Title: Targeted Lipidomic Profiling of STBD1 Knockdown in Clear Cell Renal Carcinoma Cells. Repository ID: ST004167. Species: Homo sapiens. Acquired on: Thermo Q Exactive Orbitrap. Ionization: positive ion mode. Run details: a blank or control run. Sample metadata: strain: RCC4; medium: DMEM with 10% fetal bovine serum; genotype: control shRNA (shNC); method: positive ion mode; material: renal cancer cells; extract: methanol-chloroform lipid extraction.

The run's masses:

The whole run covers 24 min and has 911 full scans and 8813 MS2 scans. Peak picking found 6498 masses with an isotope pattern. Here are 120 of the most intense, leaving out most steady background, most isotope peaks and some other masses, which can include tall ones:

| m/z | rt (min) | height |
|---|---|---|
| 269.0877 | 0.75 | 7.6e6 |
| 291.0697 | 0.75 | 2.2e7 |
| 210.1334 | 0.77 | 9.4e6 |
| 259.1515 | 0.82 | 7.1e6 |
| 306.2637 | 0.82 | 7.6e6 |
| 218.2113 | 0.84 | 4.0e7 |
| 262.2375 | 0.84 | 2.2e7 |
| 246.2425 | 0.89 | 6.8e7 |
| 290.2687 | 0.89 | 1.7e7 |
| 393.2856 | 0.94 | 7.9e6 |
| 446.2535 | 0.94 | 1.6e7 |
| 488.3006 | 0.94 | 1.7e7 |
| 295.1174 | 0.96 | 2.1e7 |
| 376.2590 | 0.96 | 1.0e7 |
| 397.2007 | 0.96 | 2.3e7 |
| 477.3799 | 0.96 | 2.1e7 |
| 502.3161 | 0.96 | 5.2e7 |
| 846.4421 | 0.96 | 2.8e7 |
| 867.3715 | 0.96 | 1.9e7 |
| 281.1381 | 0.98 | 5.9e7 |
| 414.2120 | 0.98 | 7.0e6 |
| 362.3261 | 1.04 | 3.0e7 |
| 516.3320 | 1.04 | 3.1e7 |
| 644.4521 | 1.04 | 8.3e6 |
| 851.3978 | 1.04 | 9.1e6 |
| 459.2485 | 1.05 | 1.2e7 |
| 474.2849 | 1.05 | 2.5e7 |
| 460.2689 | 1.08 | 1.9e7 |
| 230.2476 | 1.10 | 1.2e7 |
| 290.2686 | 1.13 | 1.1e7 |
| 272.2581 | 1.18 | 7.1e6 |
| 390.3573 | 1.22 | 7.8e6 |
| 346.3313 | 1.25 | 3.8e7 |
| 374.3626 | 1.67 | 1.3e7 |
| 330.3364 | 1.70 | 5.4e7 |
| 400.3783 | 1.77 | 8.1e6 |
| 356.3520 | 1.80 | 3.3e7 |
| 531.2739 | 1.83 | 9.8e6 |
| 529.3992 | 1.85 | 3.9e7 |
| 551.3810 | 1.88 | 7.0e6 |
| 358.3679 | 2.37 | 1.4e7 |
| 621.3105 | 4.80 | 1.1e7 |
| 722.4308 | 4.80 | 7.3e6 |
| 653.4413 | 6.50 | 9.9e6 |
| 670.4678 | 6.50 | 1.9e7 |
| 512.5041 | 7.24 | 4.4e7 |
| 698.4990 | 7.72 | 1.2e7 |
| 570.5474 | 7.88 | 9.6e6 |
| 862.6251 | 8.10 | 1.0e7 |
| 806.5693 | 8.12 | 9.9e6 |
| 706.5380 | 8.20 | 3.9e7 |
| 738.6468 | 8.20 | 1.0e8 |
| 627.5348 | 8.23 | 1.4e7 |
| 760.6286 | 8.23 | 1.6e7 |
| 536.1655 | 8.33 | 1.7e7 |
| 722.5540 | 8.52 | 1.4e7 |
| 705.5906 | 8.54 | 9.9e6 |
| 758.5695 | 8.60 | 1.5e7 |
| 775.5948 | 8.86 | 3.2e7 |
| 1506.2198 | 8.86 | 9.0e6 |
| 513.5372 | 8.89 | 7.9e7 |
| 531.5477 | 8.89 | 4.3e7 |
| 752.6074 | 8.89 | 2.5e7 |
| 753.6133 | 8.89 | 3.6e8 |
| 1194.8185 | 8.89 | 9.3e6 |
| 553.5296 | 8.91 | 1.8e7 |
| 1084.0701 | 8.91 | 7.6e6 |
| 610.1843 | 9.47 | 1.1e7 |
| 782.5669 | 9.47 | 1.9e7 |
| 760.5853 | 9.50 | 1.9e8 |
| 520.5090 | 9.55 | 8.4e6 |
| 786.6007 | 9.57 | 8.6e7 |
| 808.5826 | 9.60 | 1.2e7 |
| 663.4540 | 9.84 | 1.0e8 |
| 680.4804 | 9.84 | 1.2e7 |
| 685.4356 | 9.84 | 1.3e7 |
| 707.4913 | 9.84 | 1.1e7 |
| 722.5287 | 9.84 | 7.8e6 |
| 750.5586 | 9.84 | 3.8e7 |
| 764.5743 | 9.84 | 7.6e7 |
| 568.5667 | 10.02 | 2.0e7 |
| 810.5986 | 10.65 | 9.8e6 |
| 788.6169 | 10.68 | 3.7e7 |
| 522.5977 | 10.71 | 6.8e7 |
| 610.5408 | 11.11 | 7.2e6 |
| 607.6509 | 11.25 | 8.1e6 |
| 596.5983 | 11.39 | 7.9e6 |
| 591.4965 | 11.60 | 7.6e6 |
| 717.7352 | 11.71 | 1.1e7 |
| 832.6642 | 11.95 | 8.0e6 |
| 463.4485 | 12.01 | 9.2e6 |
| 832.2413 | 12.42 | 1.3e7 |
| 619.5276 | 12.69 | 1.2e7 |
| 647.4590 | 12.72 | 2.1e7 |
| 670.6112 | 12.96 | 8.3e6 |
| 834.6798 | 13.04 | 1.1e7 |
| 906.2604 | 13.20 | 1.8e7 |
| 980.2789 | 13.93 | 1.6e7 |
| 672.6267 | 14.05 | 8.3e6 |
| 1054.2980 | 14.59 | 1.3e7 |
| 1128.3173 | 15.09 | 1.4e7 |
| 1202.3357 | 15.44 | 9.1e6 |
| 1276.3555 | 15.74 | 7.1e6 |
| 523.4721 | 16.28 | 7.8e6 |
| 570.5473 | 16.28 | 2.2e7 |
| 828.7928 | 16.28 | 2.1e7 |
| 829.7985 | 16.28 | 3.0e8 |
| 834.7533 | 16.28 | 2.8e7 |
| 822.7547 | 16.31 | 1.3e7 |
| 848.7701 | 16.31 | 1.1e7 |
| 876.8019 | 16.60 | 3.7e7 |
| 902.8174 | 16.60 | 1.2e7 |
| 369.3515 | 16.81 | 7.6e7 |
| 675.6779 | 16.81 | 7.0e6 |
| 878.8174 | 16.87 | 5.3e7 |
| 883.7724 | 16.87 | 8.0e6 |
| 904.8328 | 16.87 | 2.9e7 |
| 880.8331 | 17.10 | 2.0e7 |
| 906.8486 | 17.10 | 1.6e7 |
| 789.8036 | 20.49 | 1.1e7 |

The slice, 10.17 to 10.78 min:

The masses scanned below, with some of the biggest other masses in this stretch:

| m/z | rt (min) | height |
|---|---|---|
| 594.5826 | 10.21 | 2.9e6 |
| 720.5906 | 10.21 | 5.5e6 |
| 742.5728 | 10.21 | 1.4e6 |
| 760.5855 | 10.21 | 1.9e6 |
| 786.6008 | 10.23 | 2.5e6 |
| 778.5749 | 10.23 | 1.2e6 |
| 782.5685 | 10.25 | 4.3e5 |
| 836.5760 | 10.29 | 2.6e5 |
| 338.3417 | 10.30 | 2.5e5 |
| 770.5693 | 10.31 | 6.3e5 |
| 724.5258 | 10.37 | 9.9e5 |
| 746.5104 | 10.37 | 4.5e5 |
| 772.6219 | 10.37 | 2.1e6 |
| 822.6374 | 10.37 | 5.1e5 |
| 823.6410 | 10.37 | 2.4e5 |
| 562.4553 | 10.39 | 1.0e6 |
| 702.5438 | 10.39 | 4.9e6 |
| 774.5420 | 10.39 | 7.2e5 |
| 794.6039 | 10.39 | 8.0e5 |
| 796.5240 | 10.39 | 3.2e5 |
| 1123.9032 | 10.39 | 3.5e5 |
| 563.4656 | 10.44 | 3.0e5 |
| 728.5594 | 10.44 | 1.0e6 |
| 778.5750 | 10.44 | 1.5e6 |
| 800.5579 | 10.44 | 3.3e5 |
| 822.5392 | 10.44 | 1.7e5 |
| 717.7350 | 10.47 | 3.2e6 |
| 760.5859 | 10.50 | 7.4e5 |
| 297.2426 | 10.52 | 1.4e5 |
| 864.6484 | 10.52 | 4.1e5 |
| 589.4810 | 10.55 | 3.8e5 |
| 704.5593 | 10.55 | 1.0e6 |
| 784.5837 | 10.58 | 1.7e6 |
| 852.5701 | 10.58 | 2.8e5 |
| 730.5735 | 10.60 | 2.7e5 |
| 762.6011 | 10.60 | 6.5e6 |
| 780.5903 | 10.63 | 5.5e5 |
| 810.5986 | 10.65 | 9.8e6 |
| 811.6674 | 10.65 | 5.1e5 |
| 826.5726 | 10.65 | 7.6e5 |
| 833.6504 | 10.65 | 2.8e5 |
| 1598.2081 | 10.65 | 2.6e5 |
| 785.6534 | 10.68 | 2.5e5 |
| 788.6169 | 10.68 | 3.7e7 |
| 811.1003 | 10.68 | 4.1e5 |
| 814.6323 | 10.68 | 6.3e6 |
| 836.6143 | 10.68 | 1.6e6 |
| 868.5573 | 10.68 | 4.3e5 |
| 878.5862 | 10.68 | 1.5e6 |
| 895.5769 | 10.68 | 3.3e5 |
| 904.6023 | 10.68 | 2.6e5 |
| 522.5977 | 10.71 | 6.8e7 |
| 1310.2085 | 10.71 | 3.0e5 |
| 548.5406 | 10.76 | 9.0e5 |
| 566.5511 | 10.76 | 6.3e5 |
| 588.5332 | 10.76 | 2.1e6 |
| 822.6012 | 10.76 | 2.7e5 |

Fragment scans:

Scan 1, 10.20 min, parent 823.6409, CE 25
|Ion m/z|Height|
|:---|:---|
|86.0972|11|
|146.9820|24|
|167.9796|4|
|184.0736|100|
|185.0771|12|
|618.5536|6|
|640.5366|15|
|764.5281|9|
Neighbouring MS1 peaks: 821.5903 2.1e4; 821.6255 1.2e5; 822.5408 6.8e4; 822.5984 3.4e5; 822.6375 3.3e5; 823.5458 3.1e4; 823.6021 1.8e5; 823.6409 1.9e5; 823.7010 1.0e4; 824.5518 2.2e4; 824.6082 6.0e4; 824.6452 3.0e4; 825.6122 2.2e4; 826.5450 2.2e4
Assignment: [M+H]+ of PC O-40:5, C48H88NO7P. The selected precursor is its M+1 isotope peak. The spectrum may be mixed.

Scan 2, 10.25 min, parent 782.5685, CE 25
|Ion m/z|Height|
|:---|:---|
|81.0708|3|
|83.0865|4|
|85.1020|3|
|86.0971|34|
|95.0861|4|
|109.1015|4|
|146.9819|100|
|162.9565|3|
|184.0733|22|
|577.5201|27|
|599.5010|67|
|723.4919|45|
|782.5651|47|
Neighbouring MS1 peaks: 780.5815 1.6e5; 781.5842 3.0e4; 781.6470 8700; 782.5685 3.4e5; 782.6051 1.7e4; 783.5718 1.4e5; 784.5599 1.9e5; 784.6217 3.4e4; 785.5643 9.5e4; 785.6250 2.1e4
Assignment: [M+Na]+ of PC 34:1, C42H82NO8P.
Peak assignments: 86.0971 C5H12N+; 146.9819 C2H5NaO4P+; 782.5651 precursor

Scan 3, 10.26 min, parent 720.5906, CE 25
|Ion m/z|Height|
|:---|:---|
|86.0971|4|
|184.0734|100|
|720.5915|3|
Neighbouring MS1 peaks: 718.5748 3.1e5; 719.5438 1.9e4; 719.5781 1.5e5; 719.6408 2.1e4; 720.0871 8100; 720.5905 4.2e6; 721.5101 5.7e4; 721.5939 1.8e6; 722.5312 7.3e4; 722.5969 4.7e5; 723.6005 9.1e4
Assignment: Composition C40H83NO7P+; not identified further. Class: Glycerophospholipids.
Peak assignments: 184.0734 C5H15NO4P+; 720.5915 precursor

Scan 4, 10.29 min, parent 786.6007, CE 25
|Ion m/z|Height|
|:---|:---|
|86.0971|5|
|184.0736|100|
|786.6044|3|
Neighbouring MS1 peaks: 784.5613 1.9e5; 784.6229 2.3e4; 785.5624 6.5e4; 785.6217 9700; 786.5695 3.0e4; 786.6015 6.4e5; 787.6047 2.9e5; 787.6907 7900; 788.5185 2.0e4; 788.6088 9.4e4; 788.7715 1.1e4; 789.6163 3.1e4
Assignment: Composition C44H85NO8P+; not identified further. Class: Glycerophospholipids.
Peak assignments: 86.0971 C5H12N+; 184.0736 C5H15NO4P+; 786.6044 precursor

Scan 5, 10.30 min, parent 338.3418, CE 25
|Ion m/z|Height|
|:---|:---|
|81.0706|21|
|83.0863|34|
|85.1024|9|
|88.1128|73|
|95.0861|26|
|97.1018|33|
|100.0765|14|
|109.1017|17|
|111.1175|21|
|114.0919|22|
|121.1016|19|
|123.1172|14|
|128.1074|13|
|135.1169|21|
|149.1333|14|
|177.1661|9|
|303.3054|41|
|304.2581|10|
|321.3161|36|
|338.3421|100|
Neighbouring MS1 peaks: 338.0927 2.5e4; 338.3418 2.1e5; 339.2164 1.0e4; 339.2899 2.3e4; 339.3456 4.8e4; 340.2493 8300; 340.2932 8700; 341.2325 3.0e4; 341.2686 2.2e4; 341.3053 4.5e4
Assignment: Composition C22H44NO+; not identified further. Class: Fatty Acyls.
Peak assignments: 81.0706 C6H9+; 83.0863 C6H11+; 85.1024 C6H13+; 88.1128 C5H14N+; 95.0861 C7H11+; 97.1018 C7H13+; 100.0765 C5H10NO+; 109.1017 C8H13+; 111.1175 C8H15+; 114.0919 C6H12NO+; 121.1016 C9H13+; 123.1172 C9H15+; 128.1074 C7H14NO+; 135.1169 C10H15+; 149.1333 C11H17+; 303.3054 C22H39+ loss of H2O + NH3; 321.3161 C22H41O+ loss of NH3; 338.3421 precursor

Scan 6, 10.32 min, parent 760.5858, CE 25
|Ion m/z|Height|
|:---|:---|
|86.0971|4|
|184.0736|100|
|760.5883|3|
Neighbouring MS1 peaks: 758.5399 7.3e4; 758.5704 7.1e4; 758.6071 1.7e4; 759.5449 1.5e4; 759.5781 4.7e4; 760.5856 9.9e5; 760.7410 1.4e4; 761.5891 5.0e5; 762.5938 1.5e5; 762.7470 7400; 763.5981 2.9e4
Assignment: Ion C42H83NO8P+, likely [M+H]+ of C42H82NO8P; structure open. Class: Glycerophospholipids.
Peak assignments: 86.0971 C5H12N+; 184.0736 C5H15NO4P+; 760.5883 precursor

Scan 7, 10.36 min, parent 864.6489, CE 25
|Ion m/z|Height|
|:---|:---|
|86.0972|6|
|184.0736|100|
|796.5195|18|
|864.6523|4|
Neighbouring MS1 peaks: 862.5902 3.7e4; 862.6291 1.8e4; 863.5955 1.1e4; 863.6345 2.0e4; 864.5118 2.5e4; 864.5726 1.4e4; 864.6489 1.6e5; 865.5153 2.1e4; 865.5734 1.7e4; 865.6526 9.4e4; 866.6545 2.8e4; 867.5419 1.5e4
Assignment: [M+H]+ of PC 42:5, C50H90NO8P (rule-based lipid annotation). Only the total of carbons and double bonds is known.
Peak assignments: 86.0972 C5H12N+; 184.0736 C5H15NO4P+; 864.6523 precursor

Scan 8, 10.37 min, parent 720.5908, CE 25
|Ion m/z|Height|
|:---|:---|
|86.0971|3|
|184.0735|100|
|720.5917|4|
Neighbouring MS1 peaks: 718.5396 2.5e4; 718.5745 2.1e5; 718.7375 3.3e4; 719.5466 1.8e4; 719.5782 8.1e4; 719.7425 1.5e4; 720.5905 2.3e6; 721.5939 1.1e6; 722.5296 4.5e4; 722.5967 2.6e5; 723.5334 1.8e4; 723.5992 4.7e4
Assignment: Composition C40H83NO7P+; not identified further. Class: Glycerophospholipids.
Peak assignments: 184.0735 C5H15NO4P+; 720.5917 precursor

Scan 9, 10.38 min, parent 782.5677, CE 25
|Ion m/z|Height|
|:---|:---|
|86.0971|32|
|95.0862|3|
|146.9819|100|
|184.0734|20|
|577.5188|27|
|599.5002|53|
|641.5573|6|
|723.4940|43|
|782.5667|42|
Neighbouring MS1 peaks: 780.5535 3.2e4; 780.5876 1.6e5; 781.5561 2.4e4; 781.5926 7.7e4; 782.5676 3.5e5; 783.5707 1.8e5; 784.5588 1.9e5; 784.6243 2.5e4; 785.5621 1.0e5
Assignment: [M+Na]+ of PC 34:1, C42H82NO8P.
Peak assignments: 86.0971 C5H12N+; 146.9819 C2H5NaO4P+; 577.5188 C35H70NaO4+; 782.5667 precursor

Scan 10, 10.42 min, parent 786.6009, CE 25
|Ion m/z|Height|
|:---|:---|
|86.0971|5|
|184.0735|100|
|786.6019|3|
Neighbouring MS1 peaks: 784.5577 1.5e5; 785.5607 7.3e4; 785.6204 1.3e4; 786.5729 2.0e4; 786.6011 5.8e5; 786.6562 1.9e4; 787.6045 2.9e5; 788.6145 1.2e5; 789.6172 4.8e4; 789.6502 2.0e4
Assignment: Composition C44H85NO8P+; not identified further. Class: Glycerophospholipids.
Peak assignments: 86.0971 C5H12N+; 184.0735 C5H15NO4P+; 786.6019 precursor

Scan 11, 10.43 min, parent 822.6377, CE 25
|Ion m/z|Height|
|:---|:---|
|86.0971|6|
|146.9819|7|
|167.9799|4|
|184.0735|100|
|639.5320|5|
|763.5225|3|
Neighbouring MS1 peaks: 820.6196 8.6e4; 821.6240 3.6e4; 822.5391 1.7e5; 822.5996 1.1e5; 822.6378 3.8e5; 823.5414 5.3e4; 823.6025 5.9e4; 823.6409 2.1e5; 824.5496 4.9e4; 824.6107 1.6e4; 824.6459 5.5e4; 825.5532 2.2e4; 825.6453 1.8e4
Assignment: Ion C48H89NO7P+, likely [M+H]+ of C48H88NO7P; structure open. Class: Glycerophospholipids.
Peak assignments: 86.0971 C5H12N+; 184.0735 C5H15NO4P+

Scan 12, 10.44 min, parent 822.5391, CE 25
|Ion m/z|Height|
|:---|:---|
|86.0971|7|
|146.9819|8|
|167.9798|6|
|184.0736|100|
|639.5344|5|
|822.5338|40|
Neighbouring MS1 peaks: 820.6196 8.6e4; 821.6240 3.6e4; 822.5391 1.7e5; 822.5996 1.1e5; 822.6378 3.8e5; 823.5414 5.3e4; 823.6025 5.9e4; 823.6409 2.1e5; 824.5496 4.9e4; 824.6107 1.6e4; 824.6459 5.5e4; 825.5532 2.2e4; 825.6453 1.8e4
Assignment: Best ion formula, uncertain: C42H83KNNaO8P+. Another ion of the same compound would help confirm this. The spectrum may be mixed.
Peak assignments: 86.0971 C5H12N+; 146.9819 C2H5NaO4P+; 822.5338 precursor

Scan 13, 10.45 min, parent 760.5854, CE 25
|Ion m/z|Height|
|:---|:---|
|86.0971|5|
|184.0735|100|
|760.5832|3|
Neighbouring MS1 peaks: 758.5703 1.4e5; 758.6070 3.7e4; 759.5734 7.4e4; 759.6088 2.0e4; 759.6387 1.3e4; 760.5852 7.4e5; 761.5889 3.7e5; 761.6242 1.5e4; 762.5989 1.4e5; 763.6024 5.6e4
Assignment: Ion C42H83NO8P+, likely [M+H]+ of C42H82NO8P; structure open. Class: Glycerophospholipids.
Peak assignments: 86.0971 C5H12N+; 184.0735 C5H15NO4P+; 760.5832 precursor

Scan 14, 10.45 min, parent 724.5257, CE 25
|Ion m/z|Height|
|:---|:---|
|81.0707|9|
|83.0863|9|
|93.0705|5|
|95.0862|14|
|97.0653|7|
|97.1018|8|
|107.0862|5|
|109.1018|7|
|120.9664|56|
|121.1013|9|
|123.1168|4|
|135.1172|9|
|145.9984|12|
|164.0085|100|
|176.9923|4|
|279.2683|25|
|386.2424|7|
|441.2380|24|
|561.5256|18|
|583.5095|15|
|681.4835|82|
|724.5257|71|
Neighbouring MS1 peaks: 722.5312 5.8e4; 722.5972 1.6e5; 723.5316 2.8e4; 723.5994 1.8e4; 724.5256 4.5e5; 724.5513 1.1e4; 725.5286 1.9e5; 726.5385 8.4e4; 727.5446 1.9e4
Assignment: Ion C39H76NNaO7P+, likely [M+Na]+ of C39H76NO7P; structure open. Class: Glycerophospholipids.
Peak assignments: 81.0707 C6H9+; 83.0863 C6H11+; 93.0705 C7H9+; 95.0862 C7H11+; 97.0653 C6H9O+; 97.1018 C7H13+; 107.0862 C8H11+; 109.1018 C8H13+; 121.1013 C9H13+; 123.1168 C9H15+; 135.1172 C10H15+; 145.9984 C2H6NNaO3P+; 164.0085 C2H8NNaO4P+; 279.2683 C17H36NaO+; 583.5095 C37H68NaO3+ loss of C2H8NO4P; 724.5257 precursor

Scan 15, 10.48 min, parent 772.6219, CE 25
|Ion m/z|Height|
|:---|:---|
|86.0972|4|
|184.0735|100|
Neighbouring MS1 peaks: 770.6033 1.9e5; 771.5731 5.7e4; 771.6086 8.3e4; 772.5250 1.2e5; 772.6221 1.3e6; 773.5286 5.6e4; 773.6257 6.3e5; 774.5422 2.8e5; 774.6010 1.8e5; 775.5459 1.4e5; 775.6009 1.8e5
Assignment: [M+H]+ of PC O-36:2, C44H86NO7P.
Peak assignments: 86.0972 C5H12N+; 184.0735 C5H15NO4P+

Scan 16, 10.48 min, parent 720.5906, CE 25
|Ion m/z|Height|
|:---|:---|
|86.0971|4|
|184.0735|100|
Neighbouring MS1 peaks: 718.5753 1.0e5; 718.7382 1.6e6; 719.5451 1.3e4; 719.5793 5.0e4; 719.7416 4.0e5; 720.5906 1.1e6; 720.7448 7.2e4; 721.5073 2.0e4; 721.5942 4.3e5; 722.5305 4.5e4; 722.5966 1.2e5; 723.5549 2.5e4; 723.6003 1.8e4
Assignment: ether phosphatidylcholine; PC O-32:0; C40H82NO7P; [M+H]+. Only the total of carbons and double bonds is known.
Peak assignments: 184.0735 C5H15NO4P+

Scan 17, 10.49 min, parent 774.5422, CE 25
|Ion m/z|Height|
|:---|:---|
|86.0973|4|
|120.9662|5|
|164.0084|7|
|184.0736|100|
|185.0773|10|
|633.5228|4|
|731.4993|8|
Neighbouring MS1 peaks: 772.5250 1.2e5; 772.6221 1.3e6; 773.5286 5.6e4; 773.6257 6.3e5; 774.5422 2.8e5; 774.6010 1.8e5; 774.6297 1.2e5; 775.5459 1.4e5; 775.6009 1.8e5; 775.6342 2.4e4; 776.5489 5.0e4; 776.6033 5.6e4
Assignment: Composition C43H78NNaO7P+; not identified further. Class: Glycerophospholipids. Another ion of the same compound would help confirm this.
Peak assignments: 164.0084 C2H8NNaO4P+

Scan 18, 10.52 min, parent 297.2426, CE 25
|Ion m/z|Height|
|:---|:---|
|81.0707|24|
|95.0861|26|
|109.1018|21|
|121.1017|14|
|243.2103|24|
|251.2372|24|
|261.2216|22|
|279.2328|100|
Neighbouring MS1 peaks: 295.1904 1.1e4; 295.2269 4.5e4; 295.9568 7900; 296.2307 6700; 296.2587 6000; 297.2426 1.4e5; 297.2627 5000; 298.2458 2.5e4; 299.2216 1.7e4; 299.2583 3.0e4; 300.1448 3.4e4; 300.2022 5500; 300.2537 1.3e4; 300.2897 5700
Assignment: Composition C18H33O3+; not identified further.
Peak assignments: 81.0707 C6H9+; 95.0861 C7H11+; 109.1018 C8H13+ loss of C10H20O3; 121.1017 C9H13+ loss of C9H20O3; 279.2328 C18H31O2+ loss of H2O

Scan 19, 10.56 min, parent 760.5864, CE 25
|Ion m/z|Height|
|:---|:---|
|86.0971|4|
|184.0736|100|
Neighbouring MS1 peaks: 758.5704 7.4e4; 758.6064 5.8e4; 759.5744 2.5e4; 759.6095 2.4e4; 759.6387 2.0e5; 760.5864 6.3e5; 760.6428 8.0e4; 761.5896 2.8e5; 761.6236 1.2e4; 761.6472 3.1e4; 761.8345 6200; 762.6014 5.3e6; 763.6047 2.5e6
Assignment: Ion C42H83NO8P+, likely [M+H]+ of C42H82NO8P; structure open. Class: Glycerophospholipids.
Peak assignments: 86.0971 C5H12N+; 184.0736 C5H15NO4P+

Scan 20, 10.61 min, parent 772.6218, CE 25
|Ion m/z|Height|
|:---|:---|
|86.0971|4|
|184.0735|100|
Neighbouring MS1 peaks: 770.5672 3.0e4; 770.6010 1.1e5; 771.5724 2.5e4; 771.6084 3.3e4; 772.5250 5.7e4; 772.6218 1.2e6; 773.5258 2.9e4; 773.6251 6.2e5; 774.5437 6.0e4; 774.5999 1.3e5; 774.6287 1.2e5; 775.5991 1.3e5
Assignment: [M+H]+ of PC O-36:2, C44H86NO7P.
Peak assignments: 86.0971 C5H12N+; 184.0735 C5H15NO4P+

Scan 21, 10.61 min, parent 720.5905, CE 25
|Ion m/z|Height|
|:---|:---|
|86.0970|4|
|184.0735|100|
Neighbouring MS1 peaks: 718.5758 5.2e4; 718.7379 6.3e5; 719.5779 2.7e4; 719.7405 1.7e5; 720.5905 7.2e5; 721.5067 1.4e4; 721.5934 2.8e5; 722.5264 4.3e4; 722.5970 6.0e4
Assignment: Composition C40H83NO7P+; not identified further. Class: Glycerophospholipids.
Peak assignments: 184.0735 C5H15NO4P+

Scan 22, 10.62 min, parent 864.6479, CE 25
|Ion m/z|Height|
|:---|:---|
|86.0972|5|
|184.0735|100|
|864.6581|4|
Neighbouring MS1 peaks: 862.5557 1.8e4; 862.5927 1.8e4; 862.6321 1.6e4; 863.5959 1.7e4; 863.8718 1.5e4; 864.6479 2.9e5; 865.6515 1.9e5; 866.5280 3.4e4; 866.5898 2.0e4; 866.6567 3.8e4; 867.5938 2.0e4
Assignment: Ion C50H91NO8P+, likely [M+H]+ of C50H90NO8P; structure open. Class: Glycerophospholipids.
Peak assignments: 86.0972 C5H12N+; 184.0735 C5H15NO4P+; 864.6581 precursor

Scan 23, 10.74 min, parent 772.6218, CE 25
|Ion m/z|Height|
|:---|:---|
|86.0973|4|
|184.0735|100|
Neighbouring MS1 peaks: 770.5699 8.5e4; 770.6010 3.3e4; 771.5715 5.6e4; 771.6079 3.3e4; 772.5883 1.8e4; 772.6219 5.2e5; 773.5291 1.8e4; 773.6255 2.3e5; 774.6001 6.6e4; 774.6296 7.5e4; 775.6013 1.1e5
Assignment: [M+H]+ of PC O-36:2, C44H86NO7P.
Peak assignments: 184.0735 C5H15NO4P+

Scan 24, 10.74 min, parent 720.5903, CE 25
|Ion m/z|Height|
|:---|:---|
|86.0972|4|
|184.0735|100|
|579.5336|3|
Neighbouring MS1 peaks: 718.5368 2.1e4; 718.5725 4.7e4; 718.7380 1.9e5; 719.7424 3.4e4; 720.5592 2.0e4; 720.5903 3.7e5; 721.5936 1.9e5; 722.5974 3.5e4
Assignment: [M+H]+ of PC O-32:0, C40H82NO7P (rule-based lipid annotation).
Peak assignments: 184.0735 C5H15NO4P+

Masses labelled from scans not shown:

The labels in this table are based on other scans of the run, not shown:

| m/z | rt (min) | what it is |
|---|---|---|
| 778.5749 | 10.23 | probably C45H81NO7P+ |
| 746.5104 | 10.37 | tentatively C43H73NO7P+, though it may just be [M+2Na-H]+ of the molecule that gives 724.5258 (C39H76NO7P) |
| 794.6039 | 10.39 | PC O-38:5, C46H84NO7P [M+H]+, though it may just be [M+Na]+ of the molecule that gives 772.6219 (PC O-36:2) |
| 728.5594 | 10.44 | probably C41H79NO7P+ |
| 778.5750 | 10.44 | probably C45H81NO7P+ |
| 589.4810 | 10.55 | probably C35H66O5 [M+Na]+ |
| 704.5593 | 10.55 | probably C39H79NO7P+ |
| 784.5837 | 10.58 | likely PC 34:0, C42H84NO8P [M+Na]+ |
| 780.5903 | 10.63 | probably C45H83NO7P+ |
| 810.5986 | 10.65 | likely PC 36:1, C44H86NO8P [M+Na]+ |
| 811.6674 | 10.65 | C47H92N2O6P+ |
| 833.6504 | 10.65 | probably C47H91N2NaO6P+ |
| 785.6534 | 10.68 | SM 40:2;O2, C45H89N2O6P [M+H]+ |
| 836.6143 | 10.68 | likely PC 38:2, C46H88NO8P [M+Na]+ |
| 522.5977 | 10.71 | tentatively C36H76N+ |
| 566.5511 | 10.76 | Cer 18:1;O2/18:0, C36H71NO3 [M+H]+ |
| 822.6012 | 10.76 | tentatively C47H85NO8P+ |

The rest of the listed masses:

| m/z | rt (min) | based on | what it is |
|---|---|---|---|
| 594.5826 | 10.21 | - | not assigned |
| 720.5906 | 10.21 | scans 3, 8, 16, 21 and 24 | PC O-32:0, C40H82NO7P [M+H]+ |
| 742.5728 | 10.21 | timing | probably [M+Na]+ of the molecule that gives 720.5906 (PC O-32:0) |
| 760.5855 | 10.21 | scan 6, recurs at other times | probably C42H82NO8P [M+H]+ (perhaps background, or a peak's tail) |
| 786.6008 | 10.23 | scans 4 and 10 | C44H85NO8P+ |
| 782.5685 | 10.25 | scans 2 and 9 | PC 34:1, C42H82NO8P [M+Na]+ |
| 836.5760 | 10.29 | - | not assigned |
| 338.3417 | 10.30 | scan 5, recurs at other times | C22H44NO+ (perhaps background, or a peak's tail) |
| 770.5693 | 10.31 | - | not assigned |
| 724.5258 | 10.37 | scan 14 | probably C39H76NO7P [M+Na]+ |
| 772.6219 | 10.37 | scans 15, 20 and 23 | PC O-36:2, C44H86NO7P [M+H]+ |
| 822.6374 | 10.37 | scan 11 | probably C48H88NO7P [M+H]+ |
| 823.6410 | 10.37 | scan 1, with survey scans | probably an isotope peak of 822.6374 |
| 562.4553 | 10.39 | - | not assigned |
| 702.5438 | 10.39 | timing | probably [M+H]+ of the molecule that gives 724.5258 (C39H76NO7P) |
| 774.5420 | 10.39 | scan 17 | probably C43H78NNaO7P+ |
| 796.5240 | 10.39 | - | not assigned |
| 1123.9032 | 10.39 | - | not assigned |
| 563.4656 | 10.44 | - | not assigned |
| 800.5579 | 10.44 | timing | probably [M+Na]+ of the molecule that gives 778.5750 (C45H80NO7P) |
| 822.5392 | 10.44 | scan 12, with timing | tentatively C42H83KNNaO8P+ (the spectrum may be mixed), though it may just be [M+2Na-H]+ of the molecule that gives 778.5750 (C45H80NO7P) |
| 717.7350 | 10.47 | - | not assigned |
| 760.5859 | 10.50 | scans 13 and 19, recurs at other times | probably C42H82NO8P [M+H]+ (perhaps background, or a peak's tail) |
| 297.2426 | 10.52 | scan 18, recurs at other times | C18H33O3+ (perhaps background, or a peak's tail) |
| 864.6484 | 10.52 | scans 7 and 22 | PC 42:5, C50H90NO8P [M+H]+ |
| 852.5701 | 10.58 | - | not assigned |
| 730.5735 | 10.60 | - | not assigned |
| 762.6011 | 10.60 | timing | probably [M+H]+ of the molecule that gives 784.5837 (likely PC 34:0) |
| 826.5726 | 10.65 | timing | probably [M+K]+ of the molecule that gives 810.5986 (likely PC 36:1) |
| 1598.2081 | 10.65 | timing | probably [2M+Na]+ of the molecule that gives 810.5986 (likely PC 36:1) |
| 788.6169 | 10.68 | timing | probably [M+H]+ of the molecule that gives 810.5986 (likely PC 36:1) |
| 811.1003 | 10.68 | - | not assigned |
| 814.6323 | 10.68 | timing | probably [M+H]+ of the molecule that gives 836.6143 (likely PC 38:2) |
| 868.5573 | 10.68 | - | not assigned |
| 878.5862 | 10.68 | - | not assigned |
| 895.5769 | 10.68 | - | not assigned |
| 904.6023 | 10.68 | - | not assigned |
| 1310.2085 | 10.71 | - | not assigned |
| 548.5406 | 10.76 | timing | probably [M+H-H2O]+ of the molecule that gives 566.5511 (Cer 18:1;O2/18:0) |
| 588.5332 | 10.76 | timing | probably [M+Na]+ of the molecule that gives 566.5511 (Cer 18:1;O2/18:0) |

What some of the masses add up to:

- At 10.21 min, 2 masses probably come from one molecule, PC O-32:0 (C40H82NO7P): 720.5906 [M+H]+ and 742.5728 [M+Na]+.
- At 10.37 min, 2 masses probably come from one molecule, C39H76NO7P: 724.5258 [M+Na]+ and 702.5438 [M+H]+.
- At 10.44 min, 2 masses probably come from one molecule, C45H80NO7P: 778.5750 [M+H]+ and 800.5579 [M+Na]+.
- At 10.58 min, 2 masses probably come from one molecule, likely PC 34:0 (C42H84NO8P): 784.5837 [M+Na]+ and 762.6011 [M+H]+.
- At 10.65 min, 4 masses probably come from one molecule, likely PC 36:1 (C44H86NO8P): 810.5986 [M+Na]+, 788.6169 [M+H]+, 826.5726 [M+K]+ and 1598.2081 [2M+Na]+.
- At 10.68 min, 2 masses probably come from one molecule, likely PC 38:2 (C46H88NO8P): 836.6143 [M+Na]+ and 814.6323 [M+H]+.
- At 10.76 min, 3 masses probably come from one molecule, Cer 18:1;O2/18:0 (C36H71NO3): 566.5511 [M+H]+, 588.5332 [M+Na]+ and 548.5406 [M+H-H2O]+.